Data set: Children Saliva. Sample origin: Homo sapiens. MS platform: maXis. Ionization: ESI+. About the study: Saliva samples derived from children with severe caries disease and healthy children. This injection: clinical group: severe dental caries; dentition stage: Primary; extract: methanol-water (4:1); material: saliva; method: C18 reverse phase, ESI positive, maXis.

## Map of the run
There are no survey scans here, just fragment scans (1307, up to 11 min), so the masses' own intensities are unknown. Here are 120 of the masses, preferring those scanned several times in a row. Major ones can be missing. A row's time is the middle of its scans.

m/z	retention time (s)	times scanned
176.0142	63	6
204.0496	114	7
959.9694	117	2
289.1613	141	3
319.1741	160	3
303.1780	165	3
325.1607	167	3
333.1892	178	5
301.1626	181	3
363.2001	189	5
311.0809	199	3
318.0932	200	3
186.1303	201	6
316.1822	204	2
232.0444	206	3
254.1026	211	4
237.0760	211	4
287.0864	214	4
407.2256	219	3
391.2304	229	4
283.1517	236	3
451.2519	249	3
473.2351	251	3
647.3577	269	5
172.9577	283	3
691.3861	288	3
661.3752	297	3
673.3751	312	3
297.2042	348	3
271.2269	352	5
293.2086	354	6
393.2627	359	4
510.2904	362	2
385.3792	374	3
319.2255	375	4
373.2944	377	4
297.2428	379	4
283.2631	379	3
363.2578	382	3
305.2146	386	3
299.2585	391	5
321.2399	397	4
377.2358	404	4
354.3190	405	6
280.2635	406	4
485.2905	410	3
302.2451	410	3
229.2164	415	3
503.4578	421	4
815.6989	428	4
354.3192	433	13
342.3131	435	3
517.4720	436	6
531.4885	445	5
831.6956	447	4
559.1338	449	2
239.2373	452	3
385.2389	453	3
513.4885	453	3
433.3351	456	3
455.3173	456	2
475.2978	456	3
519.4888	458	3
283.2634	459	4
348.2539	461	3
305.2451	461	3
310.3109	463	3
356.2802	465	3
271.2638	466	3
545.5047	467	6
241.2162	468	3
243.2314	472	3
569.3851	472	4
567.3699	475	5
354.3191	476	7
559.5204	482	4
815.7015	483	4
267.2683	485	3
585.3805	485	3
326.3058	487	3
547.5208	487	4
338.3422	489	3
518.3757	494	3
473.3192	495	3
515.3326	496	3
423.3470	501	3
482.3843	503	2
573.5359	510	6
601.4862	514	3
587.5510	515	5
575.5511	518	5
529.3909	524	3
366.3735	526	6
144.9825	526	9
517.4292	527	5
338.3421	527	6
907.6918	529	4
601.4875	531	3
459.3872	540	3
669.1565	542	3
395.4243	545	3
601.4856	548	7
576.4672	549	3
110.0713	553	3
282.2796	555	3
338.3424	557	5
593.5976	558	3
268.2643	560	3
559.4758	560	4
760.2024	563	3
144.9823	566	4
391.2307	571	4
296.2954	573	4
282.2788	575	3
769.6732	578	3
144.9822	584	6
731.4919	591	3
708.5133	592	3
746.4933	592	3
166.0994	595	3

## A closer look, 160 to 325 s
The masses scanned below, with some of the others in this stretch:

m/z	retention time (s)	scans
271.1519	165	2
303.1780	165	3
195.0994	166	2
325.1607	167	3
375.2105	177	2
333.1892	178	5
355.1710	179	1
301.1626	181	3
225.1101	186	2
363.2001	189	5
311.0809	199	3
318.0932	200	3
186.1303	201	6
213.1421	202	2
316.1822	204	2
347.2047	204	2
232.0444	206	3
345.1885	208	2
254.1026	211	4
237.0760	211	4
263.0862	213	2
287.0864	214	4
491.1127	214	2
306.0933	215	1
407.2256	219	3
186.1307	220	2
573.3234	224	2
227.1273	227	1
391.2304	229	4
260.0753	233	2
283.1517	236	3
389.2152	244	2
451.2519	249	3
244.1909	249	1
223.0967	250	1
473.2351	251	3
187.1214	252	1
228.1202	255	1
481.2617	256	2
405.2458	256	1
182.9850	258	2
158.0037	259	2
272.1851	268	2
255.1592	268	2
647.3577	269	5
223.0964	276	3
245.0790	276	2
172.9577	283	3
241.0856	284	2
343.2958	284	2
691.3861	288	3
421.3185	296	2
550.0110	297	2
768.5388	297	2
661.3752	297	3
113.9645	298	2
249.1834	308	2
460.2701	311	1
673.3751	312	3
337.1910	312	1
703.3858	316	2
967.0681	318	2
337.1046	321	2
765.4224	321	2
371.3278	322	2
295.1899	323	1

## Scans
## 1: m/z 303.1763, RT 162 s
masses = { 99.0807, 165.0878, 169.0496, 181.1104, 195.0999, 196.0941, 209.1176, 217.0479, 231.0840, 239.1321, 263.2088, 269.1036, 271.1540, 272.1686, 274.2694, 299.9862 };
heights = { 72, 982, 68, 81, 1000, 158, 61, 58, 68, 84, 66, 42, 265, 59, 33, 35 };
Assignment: Composition C11H23N6O4+; not identified further.
Peaks:
  99.0807: C6H11O+
  195.0999: C9H13N3O2+•
  196.0941: C8H12N4O2+•
  231.0840: C6H11N6O4+

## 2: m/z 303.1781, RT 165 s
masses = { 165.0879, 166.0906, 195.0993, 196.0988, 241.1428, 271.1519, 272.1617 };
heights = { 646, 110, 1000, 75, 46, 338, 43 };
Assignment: Composition C11H23N6O4+; not identified further.
Peaks:
  195.0993: C9H13N3O2+•
  271.1519: C10H19N6O3+

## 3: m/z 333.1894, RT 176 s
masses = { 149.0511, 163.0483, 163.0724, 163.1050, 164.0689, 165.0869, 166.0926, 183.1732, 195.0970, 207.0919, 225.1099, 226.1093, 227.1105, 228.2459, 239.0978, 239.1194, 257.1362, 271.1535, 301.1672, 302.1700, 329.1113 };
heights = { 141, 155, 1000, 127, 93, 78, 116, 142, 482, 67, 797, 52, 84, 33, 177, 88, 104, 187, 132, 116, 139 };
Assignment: Likely formula C12H24N6O5 ([M+H]+, ion C12H25N6O5+).
Peaks:
  163.0724: C6H7N6+
  165.0869: C5H13N2O4+
  195.0970: C6H15N2O5+
  225.1099: C10H15N3O3+•
  257.1362: C9H17N6O3+
  302.1700: C11H22N6O4+•
Ranked candidates for C12H24N6O5 [M+H]+:
  COCN(COC)c1nc(NCO)nc(N(COC)COC)n1 0.47
  COCNc1nc(N(CO)COC)nc(N(COC)COC)n1 0.30
  other 0.23

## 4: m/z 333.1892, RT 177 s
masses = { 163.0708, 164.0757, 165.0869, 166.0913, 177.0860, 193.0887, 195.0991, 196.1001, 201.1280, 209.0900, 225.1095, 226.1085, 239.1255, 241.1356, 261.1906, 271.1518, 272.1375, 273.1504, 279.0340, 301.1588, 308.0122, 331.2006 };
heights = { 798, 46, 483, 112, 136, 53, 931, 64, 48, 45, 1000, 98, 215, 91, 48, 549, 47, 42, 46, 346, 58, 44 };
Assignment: Likely formula C12H24N6O5 ([M+H]+, ion C12H25N6O5+).
Peaks:
  163.0708: C5H11N2O4+
  165.0869: C5H13N2O4+
  177.0860: C6H13N2O4+
  195.0991: C9H13N3O2+•
  225.1095: C10H15N3O3+•
  239.1255: C9H15N6O2+
  261.1906: C11H25N4O3+
  271.1518: C10H19N6O3+
Ranked candidates for C12H24N6O5 [M+H]+:
  COCN(COC)c1nc(NCO)nc(N(COC)COC)n1 0.47
  COCNc1nc(N(CO)COC)nc(N(COC)COC)n1 0.30
  other 0.23

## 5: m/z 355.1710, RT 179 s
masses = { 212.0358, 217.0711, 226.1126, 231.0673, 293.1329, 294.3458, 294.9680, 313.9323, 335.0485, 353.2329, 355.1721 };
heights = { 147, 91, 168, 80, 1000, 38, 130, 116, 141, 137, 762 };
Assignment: Appears at about the same time as scan 3, and together they fit one molecule, C12H24N6O5, as [M+H]+ there and [M+Na]+ here. Tentatively COCN(COC)c1nc(NCO)nc(N(COC)COC)n1 or a related isomer (C12H24N6O5, [M+Na]+). This ion alone may not settle the call.
Peaks:
  217.0711: C10H9N4O2+
  293.1329: C10H18N6NaO3+
  355.1721: C12H24N6NaO5+ (precursor)

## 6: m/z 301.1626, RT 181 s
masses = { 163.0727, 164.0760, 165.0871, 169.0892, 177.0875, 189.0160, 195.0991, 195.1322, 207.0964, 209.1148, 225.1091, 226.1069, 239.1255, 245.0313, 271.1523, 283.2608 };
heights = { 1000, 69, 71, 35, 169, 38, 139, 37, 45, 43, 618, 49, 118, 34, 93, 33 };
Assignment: Likely formula C11H20N6O4 ([M+H]+, ion C11H21N6O4+).
Peaks:
  163.0727: C6H7N6+
  177.0875: C6H13N2O4+
  195.0991: C7H11N6O+
  209.1148: C8H13N6O+
  225.1091: C8H13N6O2+
  239.1255: C9H15N6O2+
  271.1523: C10H19N6O3+
Ranked candidates:
  COCNc1nc(N(CO)COC)nc(N(CO)COC)n1 as [M+H-H2O]+ 0.18
  COCNc1nc(NC(C)=O)nc(N(COC)COC)n1 as [M+H]+ 0.07
  COCN(CO)c1nc(NCO)nc(N(COC)COC)n1 as [M+H-H2O]+ 0.06
  COCNc1nc(N(C)COC)nc(N(C=O)COC)n1 as [M+H]+ 0.04
  other 0.65

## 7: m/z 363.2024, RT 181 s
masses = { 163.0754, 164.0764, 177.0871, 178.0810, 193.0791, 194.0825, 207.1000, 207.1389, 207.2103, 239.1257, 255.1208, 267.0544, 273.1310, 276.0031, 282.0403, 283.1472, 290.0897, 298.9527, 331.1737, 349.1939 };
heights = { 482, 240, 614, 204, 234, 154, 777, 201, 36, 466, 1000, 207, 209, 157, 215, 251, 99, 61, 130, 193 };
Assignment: Likely formula C13H26N6O6 ([M+H]+, ion C13H27N6O6+).
Peaks:
  239.1257: C11H17N3O3+•
  255.1208: C11H17N3O4+•
  273.1310: C9H17N6O4+
  331.1737: C12H23N6O5+
Ranked candidates for C13H26N6O6 [M+H]+:
  COCN(CO)c1nc(N(CO)COC)nc(N(COC)COC)n1 0.46
  COCN(COC)c1nc(N(CO)CO)nc(N(COC)COC)n1 0.08
  COCN(CO)c1nc(N(COC)COC)nc(N(CO)C(C)O)n1 0.04
  other 0.42

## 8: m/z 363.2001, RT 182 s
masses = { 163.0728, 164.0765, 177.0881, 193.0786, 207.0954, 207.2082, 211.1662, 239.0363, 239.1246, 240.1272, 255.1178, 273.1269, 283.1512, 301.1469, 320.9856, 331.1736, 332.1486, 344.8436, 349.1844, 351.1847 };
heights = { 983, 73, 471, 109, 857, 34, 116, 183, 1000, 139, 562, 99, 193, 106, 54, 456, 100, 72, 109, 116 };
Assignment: Likely formula C13H26N6O6 ([M+H]+, ion C13H27N6O6+).
Peaks:
  163.0728: C6H7N6+
  211.1662: C9H19N6+
  239.1246: C8H19N2O6+
  283.1512: C11H19N6O3+
  331.1736: C12H23N6O5+
  349.1844: C12H25N6O6+
Ranked candidates for C13H26N6O6 [M+H]+:
  COCN(CO)c1nc(N(CO)COC)nc(N(COC)COC)n1 0.46
  COCN(COC)c1nc(N(CO)CO)nc(N(COC)COC)n1 0.08
  COCN(CO)c1nc(N(COC)COC)nc(N(CO)C(C)O)n1 0.04
  other 0.42

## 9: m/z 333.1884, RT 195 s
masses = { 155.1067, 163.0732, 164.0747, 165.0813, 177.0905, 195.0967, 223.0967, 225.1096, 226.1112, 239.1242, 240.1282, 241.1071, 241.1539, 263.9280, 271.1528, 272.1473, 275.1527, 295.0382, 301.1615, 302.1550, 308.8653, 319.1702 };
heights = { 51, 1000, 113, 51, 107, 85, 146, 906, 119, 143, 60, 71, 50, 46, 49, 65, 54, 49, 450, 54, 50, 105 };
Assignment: This mass peaks at the same time as that of scan 5, and the two masses fit one molecule, C12H24N6O5, as [M+Na]+ there and [M+H]+ here. That would make the ion C12H25N6O5+.
Peaks:
  163.0732: C6H7N6+
  195.0967: C6H15N2O5+
  225.1096: C10H15N3O3+•
  239.1242: C9H15N6O2+
  301.1615: C11H21N6O4+
  319.1702: C11H23N6O5+
Ranked candidates for C12H24N6O5 [M+H]+:
  COCN(COC)c1nc(NCO)nc(N(COC)COC)n1 0.47
  COCNc1nc(N(CO)COC)nc(N(COC)COC)n1 0.30
  other 0.23

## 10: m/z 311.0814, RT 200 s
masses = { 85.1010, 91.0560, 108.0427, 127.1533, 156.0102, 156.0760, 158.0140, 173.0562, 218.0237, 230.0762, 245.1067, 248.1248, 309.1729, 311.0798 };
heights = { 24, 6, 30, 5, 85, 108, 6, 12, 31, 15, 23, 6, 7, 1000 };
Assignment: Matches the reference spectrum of Sulfadimethoxine. Formula C12H14N4O4S, ion [M+H]+, structure COc1cc(NS(=O)(=O)c2ccc(N)cc2)nc(OC)n1. Isomers are not excluded.
Peaks:
  156.0760: C6H10N3O2+
  218.0237: C6H8N3O4S+
  311.0798: C12H15N4O4S+ (precursor)

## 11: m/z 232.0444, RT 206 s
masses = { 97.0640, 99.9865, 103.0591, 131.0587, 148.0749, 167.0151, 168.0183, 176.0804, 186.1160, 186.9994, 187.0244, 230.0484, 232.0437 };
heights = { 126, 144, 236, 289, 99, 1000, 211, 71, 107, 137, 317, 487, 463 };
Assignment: Likely formula C9H10FNO3S ([M+H]+, ion C9H11FNO3S+). Likely class: Benzene and substituted derivatives.
Peaks:
  97.0640: C6H9O+
  148.0749: C9H10NO+
  167.0151: C8H7O2S+
  232.0437: C9H11FNO3S+ (precursor)
Ranked candidates for C9H10FNO3S [M+H]+:
  4-(2-formamidoethyl)benzenesulfonyl fluoride, O=CNCCc1ccc(S(=O)(=O)F)cc1 0.44
  other 0.56

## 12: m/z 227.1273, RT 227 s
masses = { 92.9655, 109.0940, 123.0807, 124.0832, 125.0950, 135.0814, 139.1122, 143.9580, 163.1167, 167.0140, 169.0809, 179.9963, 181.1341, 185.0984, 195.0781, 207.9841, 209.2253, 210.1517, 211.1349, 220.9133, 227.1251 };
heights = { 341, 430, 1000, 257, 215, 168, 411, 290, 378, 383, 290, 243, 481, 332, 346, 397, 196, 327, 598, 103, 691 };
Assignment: By mass alone: 139.1122 C9H15O+, 135.0814 C9H11O+.

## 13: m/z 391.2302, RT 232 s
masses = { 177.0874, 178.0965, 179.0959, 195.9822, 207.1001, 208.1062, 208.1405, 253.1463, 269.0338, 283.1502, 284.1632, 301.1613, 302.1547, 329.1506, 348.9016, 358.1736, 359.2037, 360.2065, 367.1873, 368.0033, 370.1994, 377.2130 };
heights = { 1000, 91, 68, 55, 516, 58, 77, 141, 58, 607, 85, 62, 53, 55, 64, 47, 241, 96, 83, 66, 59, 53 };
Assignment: Level 3: C15H30N6O6 | [M+H]+ | Hexa(methoxymethyl)melamine or isomer | COCN(COC)c1nc(N(COC)COC)nc(N(COC)COC)n1.
Peaks:
  301.1613: C11H21N6O4+
  359.2037: C14H27N6O5+
  377.2130: C14H29N6O6+

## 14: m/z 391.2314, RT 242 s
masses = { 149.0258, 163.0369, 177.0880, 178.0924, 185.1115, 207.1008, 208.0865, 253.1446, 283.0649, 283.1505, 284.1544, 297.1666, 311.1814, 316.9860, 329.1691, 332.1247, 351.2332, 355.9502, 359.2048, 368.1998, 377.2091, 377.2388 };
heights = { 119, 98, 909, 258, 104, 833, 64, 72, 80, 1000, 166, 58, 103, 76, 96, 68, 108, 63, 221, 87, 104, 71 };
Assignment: Level 3: C15H30N6O6 | [M+H]+ | Hexa(methoxymethyl)melamine or isomer | COCN(COC)c1nc(N(COC)COC)nc(N(COC)COC)n1.
Peaks:
  283.1505: C13H21N3O4+•
  359.2048: C14H27N6O5+

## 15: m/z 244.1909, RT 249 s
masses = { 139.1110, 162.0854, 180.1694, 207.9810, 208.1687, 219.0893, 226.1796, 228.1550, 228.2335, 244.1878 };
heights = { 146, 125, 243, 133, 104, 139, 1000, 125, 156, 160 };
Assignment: Composition C13H26NO3+; not identified further.
Peaks:
  139.1110: C9H15O+
  208.1687: C13H22NO+
  226.1796: C13H24NO2+
  244.1878: C13H26NO3+ (precursor)

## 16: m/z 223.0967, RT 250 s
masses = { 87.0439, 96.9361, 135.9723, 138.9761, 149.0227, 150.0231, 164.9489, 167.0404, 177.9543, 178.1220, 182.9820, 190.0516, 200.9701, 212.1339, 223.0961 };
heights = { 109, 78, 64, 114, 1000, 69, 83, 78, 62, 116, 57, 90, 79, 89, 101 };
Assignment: Likely formula C12H14O4 ([M+H]+, ion C12H15O4+).
Peaks:
  87.0439: C4H7O2+
  149.0227: C8H5O3+
  223.0961: C12H15O4+ (precursor)
Ranked candidates for C12H14O4 [M+H]+:
  Diethyl phthalate, CCOC(=O)c1ccccc1C(=O)OCC 0.44
  Monobutyl phthalate, CCCCOC(=O)c1ccccc1C(=O)O 0.07
  other 0.49

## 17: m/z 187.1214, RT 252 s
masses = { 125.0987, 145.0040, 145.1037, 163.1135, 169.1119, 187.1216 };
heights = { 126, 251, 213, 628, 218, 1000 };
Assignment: Composition C10H16N2Na+; not identified further. This ion alone may not settle the call.

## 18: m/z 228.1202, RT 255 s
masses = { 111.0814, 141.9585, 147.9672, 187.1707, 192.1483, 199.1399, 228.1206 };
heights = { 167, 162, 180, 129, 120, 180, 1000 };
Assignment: Composition C9H19NNaO4+; not identified further. This ion alone may not settle the call.

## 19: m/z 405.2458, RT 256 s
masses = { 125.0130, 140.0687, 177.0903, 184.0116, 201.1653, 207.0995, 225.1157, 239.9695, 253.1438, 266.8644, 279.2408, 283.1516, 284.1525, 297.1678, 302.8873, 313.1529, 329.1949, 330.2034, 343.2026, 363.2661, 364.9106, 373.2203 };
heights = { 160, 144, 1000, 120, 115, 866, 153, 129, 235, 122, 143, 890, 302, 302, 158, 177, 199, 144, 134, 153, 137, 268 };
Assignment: Best ion formula, uncertain: C16H33N6O6+.
Peaks:
  140.0687: C5H8N4O+•
  177.0903: C11H13O2+
  184.0116: C6H4N2O5+•
  207.0995: C8H11N6O+
  283.1516: C13H21N3O4+•
  297.1678: C14H23N3O4+•
  330.2034: C15H28N3O5+
  373.2203: C15H29N6O5+
Ranked candidates for C16H32N6O6 [M+H]+:
  CCOCN(COC)c1nc(N(COC)COC)nc(N(COC)COC)n1 0.37
  other 0.63

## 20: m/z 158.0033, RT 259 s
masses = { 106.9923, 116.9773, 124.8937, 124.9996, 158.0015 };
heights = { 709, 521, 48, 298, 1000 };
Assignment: Likely inorganic or metal-containing ion. This scan alone may not settle the call.

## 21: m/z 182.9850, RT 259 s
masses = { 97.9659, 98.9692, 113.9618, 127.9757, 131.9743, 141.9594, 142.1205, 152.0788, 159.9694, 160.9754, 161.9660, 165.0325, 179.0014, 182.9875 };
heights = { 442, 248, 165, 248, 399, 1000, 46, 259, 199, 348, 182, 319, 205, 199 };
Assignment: Likely inorganic or metal-containing ion. This scan alone may not settle the call.

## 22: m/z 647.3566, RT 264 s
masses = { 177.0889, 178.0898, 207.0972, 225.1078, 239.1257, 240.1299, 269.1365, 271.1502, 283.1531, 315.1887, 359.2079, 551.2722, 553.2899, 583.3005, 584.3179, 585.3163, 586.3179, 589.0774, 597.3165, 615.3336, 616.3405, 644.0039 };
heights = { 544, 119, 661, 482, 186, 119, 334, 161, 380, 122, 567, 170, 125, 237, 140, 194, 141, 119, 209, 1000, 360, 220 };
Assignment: Tentatively COCN(COC)c1nc(NCOCNc2nc(N(COC)COC)nc(N(COC)COC)n2)nc(N(COC)COC)n1 (C24H46N12O9, [M+H]+). This scan alone may not settle the call.
Peaks:
  177.0889: C7H9N6+
  207.0972: C7H15N2O5+
  239.1257: C9H15N6O2+
  553.2899: C18H39N11O9+•
  586.3179: C23H42N10O8+•
  615.3336: C23H43N12O8+
  616.3405: C23H44N12O8+•
Ranked candidates for C24H46N12O9 [M+H]+:
  COCN(COC)c1nc(NCOCNc2nc(N(COC)COC)nc(N(COC)COC)n2)nc(N(COC)COC)n1 0.51
  other 0.49

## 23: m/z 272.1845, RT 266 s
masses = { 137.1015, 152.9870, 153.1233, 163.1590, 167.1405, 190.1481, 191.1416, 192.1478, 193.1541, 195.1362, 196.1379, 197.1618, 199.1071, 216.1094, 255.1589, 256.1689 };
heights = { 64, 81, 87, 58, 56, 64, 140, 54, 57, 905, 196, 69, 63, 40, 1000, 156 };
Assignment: Best ion formula, uncertain: C14H26NO4+. This scan alone may not settle the call.

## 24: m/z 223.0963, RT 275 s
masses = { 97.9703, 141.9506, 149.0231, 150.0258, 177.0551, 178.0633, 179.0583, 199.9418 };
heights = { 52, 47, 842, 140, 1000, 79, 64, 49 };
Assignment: Diethyl phthalate, CCOC(=O)c1ccccc1C(=O)OCC; C12H14O4, [M+H]+. No standard was run.
Peaks:
  149.0231: C8H5O3+
  177.0551: C10H9O3+
Ranked candidates for C12H14O4 [M+H]+:
  Diethyl phthalate, CCOC(=O)c1ccccc1C(=O)OCC 0.93
  other 0.07

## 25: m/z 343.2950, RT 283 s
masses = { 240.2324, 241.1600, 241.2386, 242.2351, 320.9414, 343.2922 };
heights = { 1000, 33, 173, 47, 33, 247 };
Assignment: Composition C19H39N2O3+; not identified further. Likely class: Carboxylic acids and derivatives.
Peaks:
  240.2324: C15H30NO+
  343.2922: C19H39N2O3+ (precursor)

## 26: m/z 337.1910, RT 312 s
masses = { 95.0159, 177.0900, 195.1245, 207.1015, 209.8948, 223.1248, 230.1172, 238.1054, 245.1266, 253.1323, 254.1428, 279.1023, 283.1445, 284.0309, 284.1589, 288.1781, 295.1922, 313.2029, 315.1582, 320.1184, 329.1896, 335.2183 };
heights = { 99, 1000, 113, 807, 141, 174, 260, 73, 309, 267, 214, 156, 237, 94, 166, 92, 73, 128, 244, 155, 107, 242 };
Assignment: Composition C21H25N2O2+; not identified further.
Peaks:
  177.0900: C11H13O2+
  195.1245: C11H17NO2+•
  230.1172: C14H16NO2+
  245.1266: C14H17N2O2+
  253.1323: C16H17N2O+
  254.1428: C16H18N2O+•
  283.1445: C17H19N2O2+

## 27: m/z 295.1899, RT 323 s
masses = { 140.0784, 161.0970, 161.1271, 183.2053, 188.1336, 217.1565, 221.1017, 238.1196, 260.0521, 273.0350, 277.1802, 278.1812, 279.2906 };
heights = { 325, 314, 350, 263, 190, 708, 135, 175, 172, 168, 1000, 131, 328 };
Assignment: Best ion formula, uncertain: C17H27O4+. Much of the strong signal is not assigned to this ion.

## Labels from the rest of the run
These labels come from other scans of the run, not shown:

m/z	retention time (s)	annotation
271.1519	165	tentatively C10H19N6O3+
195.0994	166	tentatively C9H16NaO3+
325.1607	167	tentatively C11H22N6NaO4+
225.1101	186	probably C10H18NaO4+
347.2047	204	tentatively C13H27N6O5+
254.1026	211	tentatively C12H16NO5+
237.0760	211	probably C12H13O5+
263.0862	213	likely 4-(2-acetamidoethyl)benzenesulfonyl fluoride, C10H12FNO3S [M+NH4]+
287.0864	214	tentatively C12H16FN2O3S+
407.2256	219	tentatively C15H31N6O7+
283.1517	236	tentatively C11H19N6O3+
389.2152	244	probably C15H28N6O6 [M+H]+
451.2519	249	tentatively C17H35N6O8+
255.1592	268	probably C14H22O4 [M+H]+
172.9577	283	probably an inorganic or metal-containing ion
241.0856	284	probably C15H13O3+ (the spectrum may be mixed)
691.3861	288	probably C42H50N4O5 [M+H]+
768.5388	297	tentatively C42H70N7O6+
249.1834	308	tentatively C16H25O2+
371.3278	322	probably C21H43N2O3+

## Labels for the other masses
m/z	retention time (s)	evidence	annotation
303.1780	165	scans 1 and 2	C11H23N6O4+
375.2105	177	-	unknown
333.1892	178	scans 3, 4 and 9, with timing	probably [M+H]+ of the molecule that gives 355.1710 (tentatively COCN(COC)c1nc(NCO)nc(N(COC)COC)n1 or an isomer), usually a lab contaminant
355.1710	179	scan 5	tentatively COCN(COC)c1nc(NCO)nc(N(COC)COC)n1 or an isomer, C12H24N6O5 [M+Na]+, usually a lab contaminant
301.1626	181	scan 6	probably C11H20N6O4 [M+H]+
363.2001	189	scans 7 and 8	probably C13H26N6O6 [M+H]+
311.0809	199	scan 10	putatively Sulfadimethoxine, C12H14N4O4S [M+H]+, often an added standard
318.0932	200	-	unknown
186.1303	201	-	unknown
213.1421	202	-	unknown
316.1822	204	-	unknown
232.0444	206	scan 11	probably C9H10FNO3S [M+H]+
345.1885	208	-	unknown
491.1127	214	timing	probably [2M+H]+ of the molecule that gives 263.0862 (likely 4-(2-acetamidoethyl)benzenesulfonyl fluoride)
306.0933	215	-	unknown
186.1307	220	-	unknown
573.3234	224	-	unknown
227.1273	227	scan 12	unknown
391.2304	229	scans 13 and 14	tentatively Hexa(methoxymethyl)melamine or an isomer, C15H30N6O6 [M+H]+, usually a lab contaminant
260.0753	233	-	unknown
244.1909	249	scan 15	C13H26NO3+
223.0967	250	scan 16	probably C12H14O4 [M+H]+
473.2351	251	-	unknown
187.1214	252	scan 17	probably C10H16N2Na+
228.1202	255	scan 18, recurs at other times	probably C9H19NNaO4+ (perhaps background, or a peak's tail)
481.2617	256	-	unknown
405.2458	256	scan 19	tentatively C16H33N6O6+
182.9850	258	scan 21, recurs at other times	probably an inorganic or metal-containing ion (perhaps background, or a peak's tail)
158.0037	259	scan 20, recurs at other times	probably an inorganic or metal-containing ion (perhaps background, or a peak's tail)
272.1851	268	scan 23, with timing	probably [M+NH4]+ of the molecule that gives 255.1592 (C14H22O4)
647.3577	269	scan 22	tentatively COCN(COC)c1nc(NCOCNc2nc(N(COC)COC)nc(N(COC)COC)n2)nc(N(COC)COC)n1, C24H46N12O9 [M+H]+, usually a lab contaminant
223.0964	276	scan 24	Diethyl phthalate, C12H14O4 [M+H]+, usually a lab contaminant
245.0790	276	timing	probably [M+Na]+ of the molecule that gives 223.0964 (Diethyl phthalate), usually a lab contaminant
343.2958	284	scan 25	C19H39N2O3+
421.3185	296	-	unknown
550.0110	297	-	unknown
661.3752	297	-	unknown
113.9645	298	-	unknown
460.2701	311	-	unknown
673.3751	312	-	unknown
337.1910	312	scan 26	C21H25N2O2+
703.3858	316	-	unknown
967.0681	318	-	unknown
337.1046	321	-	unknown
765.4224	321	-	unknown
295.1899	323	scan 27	tentatively C17H27O4+ (the spectrum may be mixed)

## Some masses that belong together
- At 179 s, 2 masses probably come from one molecule, tentatively COCN(COC)c1nc(NCO)nc(N(COC)COC)n1 or an isomer (C12H24N6O5), usually a lab contaminant: 355.1710 [M+Na]+ and 333.1892 [M+H]+.
- At 213 s, 2 masses probably come from one molecule, likely 4-(2-acetamidoethyl)benzenesulfonyl fluoride (C10H12FNO3S): 263.0862 [M+NH4]+ and 491.1127 [2M+H]+.
- At 268 s, 2 masses probably come from one molecule, C14H22O4: 255.1592 [M+H]+ and 272.1851 [M+NH4]+.
- At 276 s, 2 masses probably come from one molecule, Diethyl phthalate (C12H14O4), usually a lab contaminant: 223.0964 [M+H]+ and 245.0790 [M+Na]+.